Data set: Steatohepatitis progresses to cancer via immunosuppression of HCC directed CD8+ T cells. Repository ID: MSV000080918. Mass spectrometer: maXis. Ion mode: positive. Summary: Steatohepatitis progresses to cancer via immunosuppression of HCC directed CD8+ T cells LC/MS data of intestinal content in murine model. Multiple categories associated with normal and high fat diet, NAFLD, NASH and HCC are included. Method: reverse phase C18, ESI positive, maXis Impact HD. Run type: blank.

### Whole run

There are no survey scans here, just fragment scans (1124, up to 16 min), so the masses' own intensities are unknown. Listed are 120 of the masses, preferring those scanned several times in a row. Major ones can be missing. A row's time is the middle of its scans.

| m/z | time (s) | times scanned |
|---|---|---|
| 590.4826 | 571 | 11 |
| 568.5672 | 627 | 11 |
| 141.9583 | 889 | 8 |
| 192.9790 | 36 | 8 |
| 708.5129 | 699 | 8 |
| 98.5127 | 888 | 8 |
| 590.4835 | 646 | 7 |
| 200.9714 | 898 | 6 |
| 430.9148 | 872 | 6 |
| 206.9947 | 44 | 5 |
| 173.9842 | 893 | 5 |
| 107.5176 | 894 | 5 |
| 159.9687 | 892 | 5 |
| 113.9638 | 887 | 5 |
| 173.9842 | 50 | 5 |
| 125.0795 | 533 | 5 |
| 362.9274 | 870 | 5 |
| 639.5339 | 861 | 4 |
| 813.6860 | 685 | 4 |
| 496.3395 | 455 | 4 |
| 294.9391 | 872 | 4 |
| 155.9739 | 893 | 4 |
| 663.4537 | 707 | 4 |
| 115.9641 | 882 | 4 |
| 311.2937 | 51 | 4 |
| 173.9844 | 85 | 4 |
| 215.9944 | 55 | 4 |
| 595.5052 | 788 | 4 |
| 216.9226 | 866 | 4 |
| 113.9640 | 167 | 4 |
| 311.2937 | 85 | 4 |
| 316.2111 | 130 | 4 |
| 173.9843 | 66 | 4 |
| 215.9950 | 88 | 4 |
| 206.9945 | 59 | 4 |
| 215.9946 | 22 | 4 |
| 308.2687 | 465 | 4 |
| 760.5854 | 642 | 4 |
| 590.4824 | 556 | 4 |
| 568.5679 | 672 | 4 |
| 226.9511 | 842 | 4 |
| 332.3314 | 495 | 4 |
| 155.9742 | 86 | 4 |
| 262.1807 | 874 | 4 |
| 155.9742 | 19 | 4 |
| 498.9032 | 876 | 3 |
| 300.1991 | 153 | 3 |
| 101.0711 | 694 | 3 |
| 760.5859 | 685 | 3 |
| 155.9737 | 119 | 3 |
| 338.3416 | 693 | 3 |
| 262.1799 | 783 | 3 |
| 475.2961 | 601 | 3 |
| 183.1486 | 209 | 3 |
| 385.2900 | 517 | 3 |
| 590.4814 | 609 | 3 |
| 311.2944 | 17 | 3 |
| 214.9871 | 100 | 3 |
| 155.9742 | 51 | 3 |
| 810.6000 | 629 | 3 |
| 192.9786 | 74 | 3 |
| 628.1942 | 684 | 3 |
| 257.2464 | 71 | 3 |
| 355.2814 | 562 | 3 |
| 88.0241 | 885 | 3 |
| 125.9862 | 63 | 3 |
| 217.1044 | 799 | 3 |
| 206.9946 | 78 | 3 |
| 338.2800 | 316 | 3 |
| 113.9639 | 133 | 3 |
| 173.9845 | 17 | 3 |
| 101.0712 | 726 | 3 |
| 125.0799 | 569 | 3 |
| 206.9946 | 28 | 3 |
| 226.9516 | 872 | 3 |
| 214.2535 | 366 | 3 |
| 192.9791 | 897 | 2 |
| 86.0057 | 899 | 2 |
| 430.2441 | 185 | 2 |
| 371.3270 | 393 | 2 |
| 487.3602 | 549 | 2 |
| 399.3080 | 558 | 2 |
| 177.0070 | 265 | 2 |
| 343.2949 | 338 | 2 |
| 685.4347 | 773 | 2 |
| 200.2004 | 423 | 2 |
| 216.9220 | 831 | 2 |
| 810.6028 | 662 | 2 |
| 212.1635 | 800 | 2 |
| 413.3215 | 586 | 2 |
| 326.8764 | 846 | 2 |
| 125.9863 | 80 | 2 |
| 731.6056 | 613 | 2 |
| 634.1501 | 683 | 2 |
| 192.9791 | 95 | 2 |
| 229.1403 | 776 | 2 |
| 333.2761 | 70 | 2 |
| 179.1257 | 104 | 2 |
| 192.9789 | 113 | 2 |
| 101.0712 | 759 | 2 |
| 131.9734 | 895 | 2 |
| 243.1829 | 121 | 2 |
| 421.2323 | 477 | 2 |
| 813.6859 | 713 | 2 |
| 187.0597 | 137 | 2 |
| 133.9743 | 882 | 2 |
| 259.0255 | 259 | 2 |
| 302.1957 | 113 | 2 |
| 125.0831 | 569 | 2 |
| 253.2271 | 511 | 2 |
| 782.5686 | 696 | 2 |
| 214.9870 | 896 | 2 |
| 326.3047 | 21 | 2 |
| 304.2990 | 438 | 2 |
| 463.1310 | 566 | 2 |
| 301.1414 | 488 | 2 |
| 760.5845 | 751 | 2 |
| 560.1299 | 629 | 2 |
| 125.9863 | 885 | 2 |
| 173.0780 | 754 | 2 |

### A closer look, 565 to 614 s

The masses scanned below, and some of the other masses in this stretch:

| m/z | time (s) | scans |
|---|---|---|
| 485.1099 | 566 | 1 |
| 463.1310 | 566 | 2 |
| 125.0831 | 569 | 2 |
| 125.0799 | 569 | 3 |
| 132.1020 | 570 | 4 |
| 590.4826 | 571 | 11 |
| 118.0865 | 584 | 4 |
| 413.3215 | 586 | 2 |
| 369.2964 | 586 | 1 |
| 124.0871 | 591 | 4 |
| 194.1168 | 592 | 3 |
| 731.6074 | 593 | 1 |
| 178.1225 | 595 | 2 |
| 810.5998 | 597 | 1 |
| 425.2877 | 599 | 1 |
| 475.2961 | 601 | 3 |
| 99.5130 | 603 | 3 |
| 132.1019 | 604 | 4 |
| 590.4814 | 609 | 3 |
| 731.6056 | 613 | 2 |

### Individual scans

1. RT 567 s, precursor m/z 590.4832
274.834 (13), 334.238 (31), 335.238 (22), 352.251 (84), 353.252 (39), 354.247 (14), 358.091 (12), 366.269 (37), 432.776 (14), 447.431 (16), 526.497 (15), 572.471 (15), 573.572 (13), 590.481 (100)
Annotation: Tentative composition C33H68NO5S+. A better scan would help confirm this.

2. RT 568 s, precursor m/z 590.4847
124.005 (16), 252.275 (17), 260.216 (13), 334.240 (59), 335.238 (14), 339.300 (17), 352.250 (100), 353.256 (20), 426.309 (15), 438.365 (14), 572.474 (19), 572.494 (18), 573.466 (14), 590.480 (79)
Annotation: Ion C33H68NO5S+, likely [M+H]+ of C33H67NO5S; structure open.

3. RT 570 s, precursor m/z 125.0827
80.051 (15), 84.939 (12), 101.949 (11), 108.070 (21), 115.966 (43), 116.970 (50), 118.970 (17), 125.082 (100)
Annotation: Tentative composition C5H9N4+. A better scan would help confirm this.

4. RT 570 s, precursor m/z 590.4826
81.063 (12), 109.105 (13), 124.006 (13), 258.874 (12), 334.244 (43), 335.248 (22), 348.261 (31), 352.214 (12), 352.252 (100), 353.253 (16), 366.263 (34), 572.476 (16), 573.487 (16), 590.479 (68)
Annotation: Tentative composition C33H68NO5S+. A better scan would help confirm this. Confidence 0.72.
Peak assignments: 590.479 C33H68NO5S+ (precursor) | 572.476 C33H66NO4S+ loss of H2O | 366.263 C18H40NO4S+ | 352.252 C17H38NO4S+ | 352.214 C16H34NO5S+ | 334.244 C17H36NO3S+ | 124.006 C2H6NO3S+
Ranked candidates for C33H67NO5S [M+H]+: 2-(hexadecanoylamino)-3-hydroxyheptadecane-1-sulfonic acid, CCCCCCCCCCCCCCCC(=O)NC(CS(=O)(=O)O)C(O)CCCCCCCCCCCCCC, p=0.24 | none of these, p=0.76

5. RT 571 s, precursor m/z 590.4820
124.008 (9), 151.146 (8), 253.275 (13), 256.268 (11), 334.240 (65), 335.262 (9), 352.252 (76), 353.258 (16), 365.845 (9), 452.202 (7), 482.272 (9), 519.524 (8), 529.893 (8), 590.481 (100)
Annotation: Tentative composition C33H68NO5S+. A better scan would help confirm this. Confidence 0.72.
Peak assignments: 590.481 C33H68NO5S+ (precursor) | 352.252 C17H38NO4S+ | 335.262 C18H39O3S+ | 334.240 C17H36NO3S+ | 151.146 C11H19+ | 124.008 C2H6NO3S+
Ranked candidates for C33H67NO5S [M+H]+: 2-(hexadecanoylamino)-3-hydroxyheptadecane-1-sulfonic acid, CCCCCCCCCCCCCCCC(=O)NC(CS(=O)(=O)O)C(O)CCCCCCCCCCCCCC, p=0.24 | none of these, p=0.76

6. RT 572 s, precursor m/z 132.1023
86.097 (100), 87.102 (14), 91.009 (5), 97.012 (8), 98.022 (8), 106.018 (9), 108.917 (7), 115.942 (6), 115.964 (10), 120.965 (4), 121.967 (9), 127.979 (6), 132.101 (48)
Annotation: Ion C6H14NO2+, likely [M+H]+ of C6H13NO2; structure open. Confidence 0.93. Class: Carboxylic acids and derivatives. A better scan would help confirm this.
Peak assignments: 132.101 C6H14NO2+ (precursor) | 86.097 C5H12N+ loss of CH2O2
Ranked candidates for C6H13NO2 [M+H]+: Leucine, CC(C)CC(N)C(=O)O, p=0.47 | Isoleucine, CCC(C)C(N)C(=O)O, p=0.06 | none of these, p=0.47

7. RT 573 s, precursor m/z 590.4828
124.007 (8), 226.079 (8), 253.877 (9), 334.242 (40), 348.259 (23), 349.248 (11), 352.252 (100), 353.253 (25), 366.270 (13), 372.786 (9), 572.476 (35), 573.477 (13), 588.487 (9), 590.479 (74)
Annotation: Tentative composition C33H68NO5S+. A better scan would help confirm this. Confidence 0.72.
Peak assignments: 590.479 C33H68NO5S+ (precursor) | 572.476 C33H66NO4S+ loss of H2O | 366.270 C18H40NO4S+ | 352.252 C17H38NO4S+ | 348.259 C18H38NO3S+ | 334.242 C17H36NO3S+ | 124.007 C2H6NO3S+
Ranked candidates for C33H67NO5S [M+H]+: 2-(hexadecanoylamino)-3-hydroxyheptadecane-1-sulfonic acid, CCCCCCCCCCCCCCCC(=O)NC(CS(=O)(=O)O)C(O)CCCCCCCCCCCCCC, p=0.24 | none of these, p=0.76

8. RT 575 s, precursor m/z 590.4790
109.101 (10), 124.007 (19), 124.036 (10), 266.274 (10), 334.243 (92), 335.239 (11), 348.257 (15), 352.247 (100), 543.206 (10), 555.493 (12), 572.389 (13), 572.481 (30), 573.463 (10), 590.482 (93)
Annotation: Tentative composition C36H64NO5+.

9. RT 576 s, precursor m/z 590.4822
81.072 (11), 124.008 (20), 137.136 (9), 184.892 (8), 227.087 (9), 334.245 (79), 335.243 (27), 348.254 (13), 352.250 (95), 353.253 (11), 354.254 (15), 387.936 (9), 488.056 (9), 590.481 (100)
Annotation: Tentative composition C33H68NO5S+. A better scan would help confirm this.

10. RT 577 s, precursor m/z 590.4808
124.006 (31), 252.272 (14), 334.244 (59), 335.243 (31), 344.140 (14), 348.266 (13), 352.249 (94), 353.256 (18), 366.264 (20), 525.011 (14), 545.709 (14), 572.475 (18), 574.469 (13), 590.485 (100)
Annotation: Tentative composition C33H68NO5S+. A better scan would help confirm this. Confidence 0.71.
Peak assignments: 590.485 C33H68NO5S+ (precursor) | 572.475 C33H66NO4S+ loss of H2O | 366.264 C18H40NO4S+ | 352.249 C17H38NO4S+ | 334.244 C17H36NO3S+ | 124.006 C2H6NO3S+
Ranked candidates for C33H67NO5S [M+H]+: 2-(hexadecanoylamino)-3-hydroxyheptadecane-1-sulfonic acid, CCCCCCCCCCCCCCCC(=O)NC(CS(=O)(=O)O)C(O)CCCCCCCCCCCCCC, p=0.24 | none of these, p=0.76

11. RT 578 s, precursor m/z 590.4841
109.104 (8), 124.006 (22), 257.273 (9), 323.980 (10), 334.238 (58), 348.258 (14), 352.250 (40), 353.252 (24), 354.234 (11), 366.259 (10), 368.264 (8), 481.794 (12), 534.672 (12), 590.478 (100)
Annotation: Tentatively 3-hydroxy-2-(pentadecanoylamino)octadecane-1-sulfonic acid, CCCCCCCCCCCCCCCC(O)C(CS(=O)(=O)O)NC(=O)CCCCCCCCCCCCCC or a related isomer (C33H67NO5S, [M+H]+).

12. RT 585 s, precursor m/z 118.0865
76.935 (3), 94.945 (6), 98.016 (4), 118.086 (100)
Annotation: Tentative composition C5H12NO2+.

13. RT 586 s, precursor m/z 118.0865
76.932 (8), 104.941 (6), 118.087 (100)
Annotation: Tentative composition C5H12NO2+.

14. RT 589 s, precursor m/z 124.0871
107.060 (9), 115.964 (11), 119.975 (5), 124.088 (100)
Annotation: Ion C6H10N3+, likely [M+H]+ of C6H9N3; structure open.

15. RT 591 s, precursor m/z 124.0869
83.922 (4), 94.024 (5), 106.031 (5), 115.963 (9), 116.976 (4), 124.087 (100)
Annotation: Tentative composition C6H10N3+. A better scan would help confirm this.

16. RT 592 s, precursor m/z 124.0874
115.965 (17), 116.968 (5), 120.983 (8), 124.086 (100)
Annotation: Ion formula C6H10N3+; adduct and structure open. A better scan would help confirm this.

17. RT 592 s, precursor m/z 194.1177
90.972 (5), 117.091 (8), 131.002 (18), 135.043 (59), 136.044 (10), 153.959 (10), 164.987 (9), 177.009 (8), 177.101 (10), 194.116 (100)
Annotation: Tentative composition C11H16NO2+. Confidence 0.65.
Peak assignments: 194.116 C11H16NO2+ (precursor) | 135.043 C8H7O2+ loss of C3H9N | 117.091 C6H13O2+ loss of C5H3N

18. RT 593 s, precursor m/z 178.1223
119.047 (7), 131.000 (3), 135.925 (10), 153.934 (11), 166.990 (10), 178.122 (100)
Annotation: Ion formula C11H16NO+; adduct and structure open. A better scan would help confirm this.

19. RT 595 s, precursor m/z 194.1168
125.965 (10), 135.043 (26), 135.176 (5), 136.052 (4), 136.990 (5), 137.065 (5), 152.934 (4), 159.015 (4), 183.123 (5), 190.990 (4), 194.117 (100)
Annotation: Ion formula C11H16NO2+; adduct and structure open. A better scan would help confirm this.

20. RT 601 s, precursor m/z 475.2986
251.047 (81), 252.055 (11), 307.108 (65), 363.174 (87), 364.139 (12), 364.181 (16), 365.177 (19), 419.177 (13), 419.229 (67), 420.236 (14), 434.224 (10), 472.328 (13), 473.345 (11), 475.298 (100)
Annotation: [M+H]+ of C28H43O4P; best candidate, uncertain: bis(2,4-ditert-butylphenyl) hydrogen phosphate, CC(C)(C)c1ccc(OP(=O)(O)Oc2ccc(C(C)(C)C)cc2C(C)(C)C)c(C(C)(C)C)c1. Confidence 0.53. Class: Organic phosphoric acids and derivatives. A better scan would help confirm this.
Peak assignments: 475.298 C28H44O4P+ (precursor) | 363.174 C20H28O4P+ loss of C8H16 | 307.108 C16H20O4P+ loss of C12H24
Ranked candidates for C28H43O4P [M+H]+: bis(2,4-ditert-butylphenyl) hydrogen phosphate, CC(C)(C)c1ccc(OP(=O)(O)Oc2ccc(C(C)(C)C)cc2C(C)(C)C)c(C(C)(C)C)c1, p=0.53 | none of these, p=0.47

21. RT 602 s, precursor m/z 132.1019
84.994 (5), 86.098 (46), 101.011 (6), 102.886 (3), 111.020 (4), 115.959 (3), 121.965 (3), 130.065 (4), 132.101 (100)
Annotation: Ion C6H14NO2+, likely [M+H]+ of C6H13NO2; structure open. Confidence 0.92. Class: Carboxylic acids and derivatives. A better scan would help confirm this.
Peak assignments: 132.101 C6H14NO2+ (precursor) | 86.098 C5H12N+ loss of CH2O2
Ranked candidates for C6H13NO2 [M+H]+: Leucine, CC(C)CC(N)C(=O)O, p=0.16 | Isoleucine, CCC(C)C(N)C(=O)O, p=0.03 | none of these, p=0.81

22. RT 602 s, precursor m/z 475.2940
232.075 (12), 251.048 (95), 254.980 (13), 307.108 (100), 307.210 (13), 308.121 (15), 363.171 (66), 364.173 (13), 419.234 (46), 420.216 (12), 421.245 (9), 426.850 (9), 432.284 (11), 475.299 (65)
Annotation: Tentative composition C28H44O4P+. A better scan would help confirm this. Confidence 0.86.
Peak assignments: 475.299 C28H44O4P+ (precursor) | 419.234 C24H36O4P+ loss of C4H8 | 363.171 C20H28O4P+ loss of C8H16 | 307.108 C16H20O4P+ loss of C12H24
Ranked candidates for C28H43O4P [M+H]+: CC(C)(C)CC(C)(C)c1ccc(OP(=O)(O)Oc2ccc(C(C)(C)CC(C)(C)C)cc2)cc1, p=0.18 | bis(2,4-ditert-butylphenyl) hydrogen phosphate, CC(C)(C)c1ccc(OP(=O)(O)Oc2ccc(C(C)(C)C)cc2C(C)(C)C)c(C(C)(C)C)c1, p=0.06 | 2-hexyldecyl diphenyl phosphate, CCCCCCCCC(CCCCCC)COP(=O)(Oc1ccccc1)Oc1ccccc1, p=0.05 | bis(4-octylphenyl) hydrogen phosphate, CCCCCCCCc1ccc(OP(=O)(O)Oc2ccc(CCCCCCCC)cc2)cc1, p=0.04 | none of these, p=0.67

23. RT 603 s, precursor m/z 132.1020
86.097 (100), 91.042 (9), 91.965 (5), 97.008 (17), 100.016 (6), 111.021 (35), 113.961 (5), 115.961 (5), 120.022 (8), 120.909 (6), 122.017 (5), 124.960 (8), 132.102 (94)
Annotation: Tentatively Leucine, CC(C)CC(N)C(=O)O or a related isomer (C6H13NO2, [M+H]+). A better scan would help confirm this. Confidence 0.57.
Peak assignments: 132.102 C6H14NO2+ (precursor) | 86.097 C5H12N+ loss of CH2O2

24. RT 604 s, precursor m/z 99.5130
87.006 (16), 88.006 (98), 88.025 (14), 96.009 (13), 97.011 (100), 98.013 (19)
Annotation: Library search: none. No formula scored well.

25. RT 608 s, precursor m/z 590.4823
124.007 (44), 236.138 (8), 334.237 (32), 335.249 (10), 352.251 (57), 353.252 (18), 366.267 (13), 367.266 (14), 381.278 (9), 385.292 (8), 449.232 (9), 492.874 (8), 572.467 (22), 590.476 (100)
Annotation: Ion C33H68NO5S+, likely [M+H]+ of C33H67NO5S; structure open. Confidence 0.80. Class: Fatty Acyls.
Peak assignments: 590.476 C33H68NO5S+ (precursor) | 572.467 C33H66NO4S+ loss of H2O | 385.292 C22H41O5+ | 366.267 C18H40NO4S+ | 352.251 C17H38NO4S+ | 334.237 C17H36NO3S+ | 124.007 C2H6NO3S+
Ranked candidates for C33H67NO5S [M+H]+: 2-(hexadecanoylamino)-3-hydroxyheptadecane-1-sulfonic acid, CCCCCCCCCCCCCCCC(=O)NC(CS(=O)(=O)O)C(O)CCCCCCCCCCCCCC, p=0.38 | 3-hydroxy-2-(pentadecanoylamino)octadecane-1-sulfonic acid, CCCCCCCCCCCCCCCC(O)C(CS(=O)(=O)O)NC(=O)CCCCCCCCCCCCCC, p=0.06 | none of these, p=0.56

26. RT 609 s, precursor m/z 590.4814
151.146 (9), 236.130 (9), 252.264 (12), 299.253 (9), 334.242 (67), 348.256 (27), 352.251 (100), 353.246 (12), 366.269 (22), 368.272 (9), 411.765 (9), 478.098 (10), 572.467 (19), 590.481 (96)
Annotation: Ion C33H68NO5S+, likely [M+H]+ of C33H67NO5S; structure open. Confidence 0.81. Class: Fatty Acyls.
Peak assignments: 590.481 C33H68NO5S+ (precursor) | 572.467 C33H66NO4S+ loss of H2O | 366.269 C18H40NO4S+ | 352.251 C17H38NO4S+ | 348.256 C18H38NO3S+ | 334.242 C17H36NO3S+
Ranked candidates for C33H67NO5S [M+H]+: 2-(hexadecanoylamino)-3-hydroxyheptadecane-1-sulfonic acid, CCCCCCCCCCCCCCCC(=O)NC(CS(=O)(=O)O)C(O)CCCCCCCCCCCCCC, p=0.38 | 3-hydroxy-2-(pentadecanoylamino)octadecane-1-sulfonic acid, CCCCCCCCCCCCCCCC(O)C(CS(=O)(=O)O)NC(=O)CCCCCCCCCCCCCC, p=0.07 | CC(C)CCCCCCCCCCCCC(O)C(CS(=O)(=O)O)NC(=O)CCCCCCCCCCCC(C)C, p=0.06 | none of these, p=0.49

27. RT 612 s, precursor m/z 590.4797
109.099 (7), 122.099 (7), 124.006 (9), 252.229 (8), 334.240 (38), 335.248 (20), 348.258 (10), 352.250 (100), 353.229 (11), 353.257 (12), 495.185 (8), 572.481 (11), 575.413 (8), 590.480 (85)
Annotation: Ion C33H68NO5S+, likely [M+H]+ of C33H67NO5S; structure open. A better scan would help confirm this. Confidence 0.75.
Peak assignments: 590.480 C33H68NO5S+ (precursor) | 352.250 C17H38NO4S+ | 348.258 C18H38NO3S+ | 334.240 C17H36NO3S+ | 124.006 C2H6NO3S+
Ranked candidates for C33H67NO5S [M+H]+: 2-(hexadecanoylamino)-3-hydroxyheptadecane-1-sulfonic acid, CCCCCCCCCCCCCCCC(=O)NC(CS(=O)(=O)O)C(O)CCCCCCCCCCCCCC, p=0.28 | 3-hydroxy-2-(pentadecanoylamino)octadecane-1-sulfonic acid, CCCCCCCCCCCCCCCC(O)C(CS(=O)(=O)O)NC(=O)CCCCCCCCCCCCCC, p=0.05 | CC(C)CCCCCCCCCCCCC(O)C(CS(=O)(=O)O)NC(=O)CCCCCCCCCCCC(C)C, p=0.05 | none of these, p=0.62

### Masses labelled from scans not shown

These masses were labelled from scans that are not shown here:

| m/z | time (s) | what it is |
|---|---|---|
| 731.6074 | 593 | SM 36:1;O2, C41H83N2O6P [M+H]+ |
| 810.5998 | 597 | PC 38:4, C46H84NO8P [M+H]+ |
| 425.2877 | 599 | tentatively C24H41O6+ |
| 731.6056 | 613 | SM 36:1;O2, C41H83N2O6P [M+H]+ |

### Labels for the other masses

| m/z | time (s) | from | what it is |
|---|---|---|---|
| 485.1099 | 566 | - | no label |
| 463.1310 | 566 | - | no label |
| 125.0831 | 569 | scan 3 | tentatively C5H9N4+ |
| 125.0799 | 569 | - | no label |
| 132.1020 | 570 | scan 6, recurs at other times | probably C6H13NO2 [M+H]+ (perhaps background, or a peak's tail) |
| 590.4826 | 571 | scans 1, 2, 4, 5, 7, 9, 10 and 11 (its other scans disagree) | tentatively 3-hydroxy-2-(pentadecanoylamino)octadecane-1-sulfonic acid or an isomer, C33H67NO5S [M+H]+ |
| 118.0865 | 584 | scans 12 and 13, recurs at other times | tentatively C5H12NO2+ (perhaps background, or a peak's tail) |
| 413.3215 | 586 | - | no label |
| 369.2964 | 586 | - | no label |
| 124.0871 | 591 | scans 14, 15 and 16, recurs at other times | probably C6H9N3 [M+H]+ (perhaps background, or a peak's tail) |
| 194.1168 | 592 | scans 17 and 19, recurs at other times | tentatively C11H16NO2+ (perhaps background, or a peak's tail) |
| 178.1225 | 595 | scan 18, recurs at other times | probably C11H16NO+ (perhaps background, or a peak's tail) |
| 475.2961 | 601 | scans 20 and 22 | tentatively bis(2,4-ditert-butylphenyl) hydrogen phosphate, C28H43O4P [M+H]+, usually a lab contaminant |
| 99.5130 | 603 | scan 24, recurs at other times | no label (perhaps background, or a peak's tail) |
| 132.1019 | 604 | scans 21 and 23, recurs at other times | tentatively Leucine or an isomer, C6H13NO2 [M+H]+ (perhaps background, or a peak's tail) |
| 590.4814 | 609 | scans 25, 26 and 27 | probably C33H67NO5S [M+H]+ |